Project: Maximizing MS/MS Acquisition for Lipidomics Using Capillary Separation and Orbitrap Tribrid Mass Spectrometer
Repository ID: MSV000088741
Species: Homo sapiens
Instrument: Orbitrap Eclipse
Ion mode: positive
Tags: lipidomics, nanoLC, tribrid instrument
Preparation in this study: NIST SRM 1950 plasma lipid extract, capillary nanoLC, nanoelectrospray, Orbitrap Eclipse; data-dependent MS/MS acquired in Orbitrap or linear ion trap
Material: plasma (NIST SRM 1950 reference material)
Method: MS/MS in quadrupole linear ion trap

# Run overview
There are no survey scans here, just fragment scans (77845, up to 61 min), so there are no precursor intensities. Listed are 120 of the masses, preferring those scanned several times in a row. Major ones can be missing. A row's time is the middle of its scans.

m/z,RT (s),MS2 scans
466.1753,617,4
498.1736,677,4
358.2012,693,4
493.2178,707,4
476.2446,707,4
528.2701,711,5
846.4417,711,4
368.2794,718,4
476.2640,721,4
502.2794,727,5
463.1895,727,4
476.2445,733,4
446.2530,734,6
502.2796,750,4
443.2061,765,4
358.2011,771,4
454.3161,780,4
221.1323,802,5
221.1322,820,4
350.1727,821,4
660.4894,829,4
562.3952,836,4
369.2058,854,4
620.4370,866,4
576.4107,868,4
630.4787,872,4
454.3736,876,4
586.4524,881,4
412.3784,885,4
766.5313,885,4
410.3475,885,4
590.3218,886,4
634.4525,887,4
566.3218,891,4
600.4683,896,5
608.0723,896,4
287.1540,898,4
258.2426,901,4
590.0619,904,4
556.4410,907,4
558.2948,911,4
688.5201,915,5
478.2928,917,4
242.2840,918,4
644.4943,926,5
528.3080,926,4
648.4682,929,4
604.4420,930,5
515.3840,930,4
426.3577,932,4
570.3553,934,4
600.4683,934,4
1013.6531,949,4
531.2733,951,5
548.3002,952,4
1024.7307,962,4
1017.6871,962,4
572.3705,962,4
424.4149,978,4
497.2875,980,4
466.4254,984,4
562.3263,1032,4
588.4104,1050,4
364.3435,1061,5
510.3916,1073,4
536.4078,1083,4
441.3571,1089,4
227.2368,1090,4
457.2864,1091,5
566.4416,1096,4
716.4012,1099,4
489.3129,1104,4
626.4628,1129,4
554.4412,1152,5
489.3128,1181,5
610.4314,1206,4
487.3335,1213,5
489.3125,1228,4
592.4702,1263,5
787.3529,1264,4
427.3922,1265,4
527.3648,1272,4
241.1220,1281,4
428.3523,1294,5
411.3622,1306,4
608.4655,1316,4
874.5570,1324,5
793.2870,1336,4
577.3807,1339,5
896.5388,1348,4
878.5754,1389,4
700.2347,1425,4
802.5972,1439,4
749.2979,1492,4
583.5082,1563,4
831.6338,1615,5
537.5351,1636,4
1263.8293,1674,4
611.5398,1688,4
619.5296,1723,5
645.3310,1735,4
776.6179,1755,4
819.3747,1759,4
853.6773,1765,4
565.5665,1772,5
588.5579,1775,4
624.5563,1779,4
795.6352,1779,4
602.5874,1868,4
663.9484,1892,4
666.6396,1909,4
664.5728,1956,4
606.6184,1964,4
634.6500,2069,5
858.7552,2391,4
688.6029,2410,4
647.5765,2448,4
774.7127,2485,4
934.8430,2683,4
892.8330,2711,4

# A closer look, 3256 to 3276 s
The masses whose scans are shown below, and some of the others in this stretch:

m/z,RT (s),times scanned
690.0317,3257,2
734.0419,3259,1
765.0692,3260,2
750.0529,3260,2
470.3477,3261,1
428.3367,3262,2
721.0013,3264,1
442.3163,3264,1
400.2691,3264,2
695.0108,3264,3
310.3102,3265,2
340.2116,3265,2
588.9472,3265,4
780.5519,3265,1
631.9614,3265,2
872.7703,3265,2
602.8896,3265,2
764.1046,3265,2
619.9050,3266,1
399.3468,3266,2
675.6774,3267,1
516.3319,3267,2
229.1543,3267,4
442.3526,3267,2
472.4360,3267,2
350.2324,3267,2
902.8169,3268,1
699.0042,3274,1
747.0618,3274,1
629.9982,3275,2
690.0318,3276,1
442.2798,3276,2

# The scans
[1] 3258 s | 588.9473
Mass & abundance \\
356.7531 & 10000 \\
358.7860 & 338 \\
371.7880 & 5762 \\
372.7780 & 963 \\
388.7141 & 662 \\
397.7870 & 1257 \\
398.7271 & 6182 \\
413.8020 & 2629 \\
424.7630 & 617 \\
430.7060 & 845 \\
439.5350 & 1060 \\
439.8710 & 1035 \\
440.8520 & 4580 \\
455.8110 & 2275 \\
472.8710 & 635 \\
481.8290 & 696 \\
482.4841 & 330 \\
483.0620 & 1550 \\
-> Likely inorganic or metal-containing ion. (p = 0.65)

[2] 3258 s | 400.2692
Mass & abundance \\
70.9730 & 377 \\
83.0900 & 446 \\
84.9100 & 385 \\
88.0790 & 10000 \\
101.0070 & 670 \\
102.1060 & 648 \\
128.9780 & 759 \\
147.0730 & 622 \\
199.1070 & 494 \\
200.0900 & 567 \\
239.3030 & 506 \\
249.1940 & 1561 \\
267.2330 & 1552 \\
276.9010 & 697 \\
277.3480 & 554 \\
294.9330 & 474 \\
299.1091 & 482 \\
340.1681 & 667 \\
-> Ion formula probably C21H38NO6+. Some main peaks are unassigned, so the spectrum may be mixed.

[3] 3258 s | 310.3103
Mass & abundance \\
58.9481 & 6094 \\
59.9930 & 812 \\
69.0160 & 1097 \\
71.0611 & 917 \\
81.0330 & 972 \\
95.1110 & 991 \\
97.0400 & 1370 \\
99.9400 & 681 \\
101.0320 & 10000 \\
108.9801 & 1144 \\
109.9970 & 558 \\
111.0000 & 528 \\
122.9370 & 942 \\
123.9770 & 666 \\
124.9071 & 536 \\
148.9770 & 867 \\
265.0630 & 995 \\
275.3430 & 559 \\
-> Ion formula probably C20H40NO+. This scan alone may not settle the call. Some main peaks are unassigned, so the spectrum may be mixed.

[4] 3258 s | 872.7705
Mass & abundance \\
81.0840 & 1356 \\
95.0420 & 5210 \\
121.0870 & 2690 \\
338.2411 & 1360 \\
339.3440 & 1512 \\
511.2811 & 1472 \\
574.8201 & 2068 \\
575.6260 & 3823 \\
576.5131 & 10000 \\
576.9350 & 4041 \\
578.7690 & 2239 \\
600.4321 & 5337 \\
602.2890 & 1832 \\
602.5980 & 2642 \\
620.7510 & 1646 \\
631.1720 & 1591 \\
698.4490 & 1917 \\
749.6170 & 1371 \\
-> Ion formula probably C55H102NO6+. Some main peaks are unassigned, so the spectrum may be mixed.

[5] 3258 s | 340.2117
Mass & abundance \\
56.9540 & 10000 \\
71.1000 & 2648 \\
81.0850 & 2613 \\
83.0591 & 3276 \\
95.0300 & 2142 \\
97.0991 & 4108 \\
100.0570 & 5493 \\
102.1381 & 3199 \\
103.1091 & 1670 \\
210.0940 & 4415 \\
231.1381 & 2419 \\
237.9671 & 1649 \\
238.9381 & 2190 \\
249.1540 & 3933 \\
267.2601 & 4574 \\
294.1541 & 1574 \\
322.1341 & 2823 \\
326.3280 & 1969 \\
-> Ion formula probably C18H30NO5+.

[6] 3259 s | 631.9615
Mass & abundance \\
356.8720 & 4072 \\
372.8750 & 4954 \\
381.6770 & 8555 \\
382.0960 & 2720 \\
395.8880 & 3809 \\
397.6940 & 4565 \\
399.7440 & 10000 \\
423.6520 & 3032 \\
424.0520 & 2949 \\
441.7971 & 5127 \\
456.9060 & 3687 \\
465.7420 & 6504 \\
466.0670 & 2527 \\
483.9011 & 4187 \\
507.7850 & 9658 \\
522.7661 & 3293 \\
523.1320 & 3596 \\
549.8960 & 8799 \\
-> Likely inorganic or metal-containing ion. (p = 0.65)

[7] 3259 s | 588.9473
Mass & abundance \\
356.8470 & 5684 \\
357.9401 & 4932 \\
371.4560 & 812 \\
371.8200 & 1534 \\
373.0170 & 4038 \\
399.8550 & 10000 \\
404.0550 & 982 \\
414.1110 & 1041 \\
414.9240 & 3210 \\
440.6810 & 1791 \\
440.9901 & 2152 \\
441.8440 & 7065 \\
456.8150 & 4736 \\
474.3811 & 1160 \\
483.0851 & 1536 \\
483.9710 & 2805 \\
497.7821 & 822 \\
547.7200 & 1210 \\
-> Likely inorganic or metal-containing ion. This scan alone may not settle the call. (p = 0.78)

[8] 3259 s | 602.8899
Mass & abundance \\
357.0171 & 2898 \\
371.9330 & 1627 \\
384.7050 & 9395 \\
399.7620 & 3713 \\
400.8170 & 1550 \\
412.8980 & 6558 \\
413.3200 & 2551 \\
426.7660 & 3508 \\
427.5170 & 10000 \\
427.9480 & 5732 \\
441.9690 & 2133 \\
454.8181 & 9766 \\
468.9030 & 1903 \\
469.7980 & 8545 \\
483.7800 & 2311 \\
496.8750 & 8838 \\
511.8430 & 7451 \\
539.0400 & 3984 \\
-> Likely inorganic or metal-containing ion. (p = 0.65)

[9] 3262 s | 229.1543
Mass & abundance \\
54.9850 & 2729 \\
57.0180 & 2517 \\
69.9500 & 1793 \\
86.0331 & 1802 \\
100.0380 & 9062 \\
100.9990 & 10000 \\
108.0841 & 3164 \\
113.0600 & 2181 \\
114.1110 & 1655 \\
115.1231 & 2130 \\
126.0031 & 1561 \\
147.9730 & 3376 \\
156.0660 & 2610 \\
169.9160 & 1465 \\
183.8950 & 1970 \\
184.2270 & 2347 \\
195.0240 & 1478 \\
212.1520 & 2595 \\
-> Ion formula probably C11H21N2O3+. This scan alone may not settle the call. Some main peaks are unassigned, so the spectrum may be mixed.

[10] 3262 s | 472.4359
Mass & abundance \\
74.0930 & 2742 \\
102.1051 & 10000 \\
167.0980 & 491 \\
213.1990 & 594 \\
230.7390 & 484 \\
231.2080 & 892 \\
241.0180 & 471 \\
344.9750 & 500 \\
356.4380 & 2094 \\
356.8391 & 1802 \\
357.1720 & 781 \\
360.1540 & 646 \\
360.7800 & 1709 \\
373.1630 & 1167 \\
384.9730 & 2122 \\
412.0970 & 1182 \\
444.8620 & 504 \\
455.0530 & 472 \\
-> Ion formula probably C28H58NO4+.

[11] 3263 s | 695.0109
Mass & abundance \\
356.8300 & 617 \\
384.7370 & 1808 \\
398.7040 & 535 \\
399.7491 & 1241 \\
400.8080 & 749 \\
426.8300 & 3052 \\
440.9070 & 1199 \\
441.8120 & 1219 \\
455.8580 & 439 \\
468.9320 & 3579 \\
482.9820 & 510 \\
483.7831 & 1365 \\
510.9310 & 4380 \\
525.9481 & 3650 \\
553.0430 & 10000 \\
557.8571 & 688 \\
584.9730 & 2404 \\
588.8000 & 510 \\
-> Likely inorganic or metal-containing ion. (p = 0.65)

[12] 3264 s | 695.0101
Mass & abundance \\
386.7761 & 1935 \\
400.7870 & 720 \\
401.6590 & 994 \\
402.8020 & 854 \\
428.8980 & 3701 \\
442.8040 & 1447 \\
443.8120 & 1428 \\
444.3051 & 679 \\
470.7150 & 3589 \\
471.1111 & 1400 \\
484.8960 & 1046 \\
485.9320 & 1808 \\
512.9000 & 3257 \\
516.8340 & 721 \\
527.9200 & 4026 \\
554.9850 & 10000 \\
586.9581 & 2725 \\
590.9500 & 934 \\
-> Likely inorganic or metal-containing ion. (p = 0.65)

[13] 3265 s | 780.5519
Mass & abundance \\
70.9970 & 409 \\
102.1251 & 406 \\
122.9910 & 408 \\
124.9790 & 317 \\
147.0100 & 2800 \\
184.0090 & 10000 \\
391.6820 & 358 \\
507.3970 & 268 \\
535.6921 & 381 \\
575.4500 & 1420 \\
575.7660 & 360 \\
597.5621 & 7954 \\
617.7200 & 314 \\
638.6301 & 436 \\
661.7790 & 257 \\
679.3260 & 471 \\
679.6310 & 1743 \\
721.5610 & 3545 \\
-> Ion formula probably C42H80NNaO8P+.

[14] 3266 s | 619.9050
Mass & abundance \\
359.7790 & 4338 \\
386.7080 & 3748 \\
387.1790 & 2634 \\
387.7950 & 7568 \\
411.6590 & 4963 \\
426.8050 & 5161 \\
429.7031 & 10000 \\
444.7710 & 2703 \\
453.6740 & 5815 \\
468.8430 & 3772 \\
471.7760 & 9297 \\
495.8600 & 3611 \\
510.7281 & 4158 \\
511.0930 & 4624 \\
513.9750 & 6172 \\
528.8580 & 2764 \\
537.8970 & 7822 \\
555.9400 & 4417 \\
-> Likely inorganic or metal-containing ion. (p = 0.65)

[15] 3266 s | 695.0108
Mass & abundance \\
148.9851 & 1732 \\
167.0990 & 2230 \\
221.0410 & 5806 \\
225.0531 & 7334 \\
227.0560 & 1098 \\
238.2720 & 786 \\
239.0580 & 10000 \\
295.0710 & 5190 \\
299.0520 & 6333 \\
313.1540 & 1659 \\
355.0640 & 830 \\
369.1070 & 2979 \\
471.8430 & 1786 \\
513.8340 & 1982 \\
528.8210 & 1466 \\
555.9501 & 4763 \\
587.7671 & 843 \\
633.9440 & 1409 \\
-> Likely inorganic or metal-containing ion. This scan alone may not settle the call. (p = 0.78)

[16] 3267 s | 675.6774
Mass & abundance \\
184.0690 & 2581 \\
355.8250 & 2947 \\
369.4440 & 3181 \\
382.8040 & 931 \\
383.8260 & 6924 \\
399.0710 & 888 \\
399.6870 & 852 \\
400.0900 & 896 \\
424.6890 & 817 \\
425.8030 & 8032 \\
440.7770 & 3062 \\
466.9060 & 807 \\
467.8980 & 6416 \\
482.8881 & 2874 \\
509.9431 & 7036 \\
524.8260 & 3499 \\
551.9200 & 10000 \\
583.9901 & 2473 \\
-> Likely inorganic or metal-containing ion. (p = 0.65)

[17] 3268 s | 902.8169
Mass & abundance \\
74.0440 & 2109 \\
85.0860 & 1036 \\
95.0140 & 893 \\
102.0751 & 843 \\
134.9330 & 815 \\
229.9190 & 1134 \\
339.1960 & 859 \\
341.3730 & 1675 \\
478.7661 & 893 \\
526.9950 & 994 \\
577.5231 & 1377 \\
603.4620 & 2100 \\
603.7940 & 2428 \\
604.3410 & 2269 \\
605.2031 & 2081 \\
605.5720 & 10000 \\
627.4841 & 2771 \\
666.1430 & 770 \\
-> Ion formula C57H108NO6+; adduct and structure open.

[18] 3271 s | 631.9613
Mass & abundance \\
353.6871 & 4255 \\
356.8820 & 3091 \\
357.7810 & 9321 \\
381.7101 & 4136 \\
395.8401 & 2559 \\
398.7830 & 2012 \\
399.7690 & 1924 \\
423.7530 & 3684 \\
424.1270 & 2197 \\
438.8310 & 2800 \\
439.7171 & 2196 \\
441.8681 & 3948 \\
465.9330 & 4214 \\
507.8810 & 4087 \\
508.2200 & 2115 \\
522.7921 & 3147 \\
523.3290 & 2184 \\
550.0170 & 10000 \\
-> Likely inorganic or metal-containing ion. (p = 0.65)

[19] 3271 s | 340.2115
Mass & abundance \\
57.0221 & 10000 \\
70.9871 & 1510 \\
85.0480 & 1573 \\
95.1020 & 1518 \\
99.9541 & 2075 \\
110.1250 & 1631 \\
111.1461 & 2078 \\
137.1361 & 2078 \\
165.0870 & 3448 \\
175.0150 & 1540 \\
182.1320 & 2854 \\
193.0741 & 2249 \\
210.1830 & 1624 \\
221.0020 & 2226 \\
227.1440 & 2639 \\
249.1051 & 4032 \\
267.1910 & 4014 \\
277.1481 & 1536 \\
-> Ion formula probably C18H30NO5+.

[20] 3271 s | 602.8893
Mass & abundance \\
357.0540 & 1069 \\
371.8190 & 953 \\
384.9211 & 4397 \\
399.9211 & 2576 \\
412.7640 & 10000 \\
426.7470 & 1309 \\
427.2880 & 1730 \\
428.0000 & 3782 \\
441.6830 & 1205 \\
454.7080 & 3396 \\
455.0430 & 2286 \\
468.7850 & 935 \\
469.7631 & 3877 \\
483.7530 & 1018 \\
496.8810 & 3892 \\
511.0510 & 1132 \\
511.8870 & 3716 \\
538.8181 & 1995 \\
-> Likely inorganic or metal-containing ion. (p = 0.65)

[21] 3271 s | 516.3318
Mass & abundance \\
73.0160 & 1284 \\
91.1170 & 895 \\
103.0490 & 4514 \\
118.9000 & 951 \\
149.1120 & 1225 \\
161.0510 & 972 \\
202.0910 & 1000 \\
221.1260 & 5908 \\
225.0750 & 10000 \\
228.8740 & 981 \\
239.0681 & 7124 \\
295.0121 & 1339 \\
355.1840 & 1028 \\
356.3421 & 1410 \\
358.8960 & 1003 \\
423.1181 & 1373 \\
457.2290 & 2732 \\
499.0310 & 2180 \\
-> Ion formula probably C30H46NO6+.

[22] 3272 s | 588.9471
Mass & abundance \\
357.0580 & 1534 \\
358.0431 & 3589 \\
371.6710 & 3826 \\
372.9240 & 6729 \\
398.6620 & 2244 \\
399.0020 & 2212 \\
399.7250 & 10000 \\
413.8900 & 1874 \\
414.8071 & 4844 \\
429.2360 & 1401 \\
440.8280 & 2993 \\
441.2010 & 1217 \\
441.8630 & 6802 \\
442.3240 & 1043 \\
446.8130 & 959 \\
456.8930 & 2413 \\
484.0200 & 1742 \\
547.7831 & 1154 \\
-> Likely inorganic or metal-containing ion. This scan alone may not settle the call. (p = 0.78)

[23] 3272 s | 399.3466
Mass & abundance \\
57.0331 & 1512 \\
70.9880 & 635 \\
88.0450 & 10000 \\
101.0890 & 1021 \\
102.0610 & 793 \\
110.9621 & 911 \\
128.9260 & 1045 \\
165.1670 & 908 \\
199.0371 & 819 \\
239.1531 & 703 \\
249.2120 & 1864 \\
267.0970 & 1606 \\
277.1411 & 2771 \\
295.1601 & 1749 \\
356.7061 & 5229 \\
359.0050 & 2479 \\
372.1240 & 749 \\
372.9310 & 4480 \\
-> Ion formula probably C24H47O4+. Some main peaks are unassigned, so the spectrum may be mixed.

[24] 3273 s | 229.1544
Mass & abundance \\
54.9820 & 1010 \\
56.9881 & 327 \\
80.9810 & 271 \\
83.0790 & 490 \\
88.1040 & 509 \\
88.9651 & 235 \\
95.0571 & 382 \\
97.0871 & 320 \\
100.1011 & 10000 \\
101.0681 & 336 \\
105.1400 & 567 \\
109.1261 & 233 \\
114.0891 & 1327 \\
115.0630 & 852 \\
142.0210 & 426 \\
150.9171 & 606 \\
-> Ion formula probably C11H21N2O3+. This scan alone may not settle the call. Some main peaks are unassigned, so the spectrum may be mixed.

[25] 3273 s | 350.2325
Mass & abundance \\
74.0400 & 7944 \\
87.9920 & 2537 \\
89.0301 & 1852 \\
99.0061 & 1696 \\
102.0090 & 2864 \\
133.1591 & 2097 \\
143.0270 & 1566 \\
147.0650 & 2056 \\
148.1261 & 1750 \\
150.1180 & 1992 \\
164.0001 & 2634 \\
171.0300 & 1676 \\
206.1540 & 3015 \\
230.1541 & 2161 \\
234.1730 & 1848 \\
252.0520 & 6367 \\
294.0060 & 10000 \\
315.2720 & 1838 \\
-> Ion formula probably C20H32NO4+. Some main peaks are unassigned, so the spectrum may be mixed.

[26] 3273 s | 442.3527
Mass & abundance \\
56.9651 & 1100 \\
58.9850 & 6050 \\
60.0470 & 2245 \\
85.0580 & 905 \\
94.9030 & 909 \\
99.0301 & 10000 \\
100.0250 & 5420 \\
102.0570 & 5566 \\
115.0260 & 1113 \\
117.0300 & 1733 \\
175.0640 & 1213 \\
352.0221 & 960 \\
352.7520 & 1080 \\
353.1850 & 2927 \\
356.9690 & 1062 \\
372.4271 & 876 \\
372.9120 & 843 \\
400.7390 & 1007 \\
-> Ion formula probably C25H48NO5+. Some main peaks are unassigned, so the spectrum may be mixed.

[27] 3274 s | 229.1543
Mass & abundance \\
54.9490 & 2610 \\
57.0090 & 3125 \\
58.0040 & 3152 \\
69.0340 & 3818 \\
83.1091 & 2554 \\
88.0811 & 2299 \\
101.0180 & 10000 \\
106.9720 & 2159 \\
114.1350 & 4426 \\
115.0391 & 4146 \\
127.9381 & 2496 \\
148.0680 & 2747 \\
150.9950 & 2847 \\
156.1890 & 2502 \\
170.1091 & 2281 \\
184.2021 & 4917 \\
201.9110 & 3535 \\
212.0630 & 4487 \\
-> Ion formula probably C11H21N2O3+. This scan alone may not settle the call. Some main peaks are unassigned, so the spectrum may be mixed.

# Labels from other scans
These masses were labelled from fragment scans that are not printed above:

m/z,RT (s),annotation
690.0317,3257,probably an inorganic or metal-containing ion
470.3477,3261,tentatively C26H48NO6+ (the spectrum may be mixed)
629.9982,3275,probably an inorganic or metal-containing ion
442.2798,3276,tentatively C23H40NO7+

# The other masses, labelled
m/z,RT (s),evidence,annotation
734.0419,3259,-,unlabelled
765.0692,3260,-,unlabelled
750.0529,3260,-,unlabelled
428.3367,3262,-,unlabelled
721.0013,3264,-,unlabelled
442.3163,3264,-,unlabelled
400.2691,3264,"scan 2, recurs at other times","tentatively C21H38NO6+ (the spectrum may be mixed) (perhaps background, or a peak's tail)"
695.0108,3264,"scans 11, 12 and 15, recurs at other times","probably an inorganic or metal-containing ion (perhaps background, or a peak's tail)"
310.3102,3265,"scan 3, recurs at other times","tentatively C20H40NO+ (the spectrum may be mixed) (perhaps background, or a peak's tail)"
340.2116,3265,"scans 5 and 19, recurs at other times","tentatively C18H30NO5+ (perhaps background, or a peak's tail)"
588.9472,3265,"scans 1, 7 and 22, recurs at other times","probably an inorganic or metal-containing ion (perhaps background, or a peak's tail)"
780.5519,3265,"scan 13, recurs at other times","tentatively C42H80NNaO8P+ (perhaps background, or a peak's tail)"
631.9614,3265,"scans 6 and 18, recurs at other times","probably an inorganic or metal-containing ion (perhaps background, or a peak's tail)"
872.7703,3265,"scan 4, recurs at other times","tentatively C55H102NO6+ (the spectrum may be mixed) (perhaps background, or a peak's tail)"
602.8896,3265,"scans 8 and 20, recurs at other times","probably an inorganic or metal-containing ion (perhaps background, or a peak's tail)"
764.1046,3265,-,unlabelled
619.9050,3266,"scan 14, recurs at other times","probably an inorganic or metal-containing ion (perhaps background, or a peak's tail)"
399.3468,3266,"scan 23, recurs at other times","tentatively C24H47O4+ (the spectrum may be mixed) (perhaps background, or a peak's tail)"
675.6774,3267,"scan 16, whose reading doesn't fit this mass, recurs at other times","unlabelled (perhaps background, or a peak's tail)"
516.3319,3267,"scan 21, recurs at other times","tentatively C30H46NO6+ (perhaps background, or a peak's tail)"
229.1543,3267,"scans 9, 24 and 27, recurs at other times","tentatively C11H21N2O3+ (the spectrum may be mixed) (perhaps background, or a peak's tail)"
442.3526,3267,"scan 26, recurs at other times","tentatively C25H48NO5+ (the spectrum may be mixed) (perhaps background, or a peak's tail)"
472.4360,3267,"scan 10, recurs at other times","tentatively C28H58NO4+ (perhaps background, or a peak's tail)"
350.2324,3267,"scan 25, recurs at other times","tentatively C20H32NO4+ (the spectrum may be mixed) (perhaps background, or a peak's tail)"
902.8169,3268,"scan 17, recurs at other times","probably C57H108NO6+ (perhaps background, or a peak's tail)"
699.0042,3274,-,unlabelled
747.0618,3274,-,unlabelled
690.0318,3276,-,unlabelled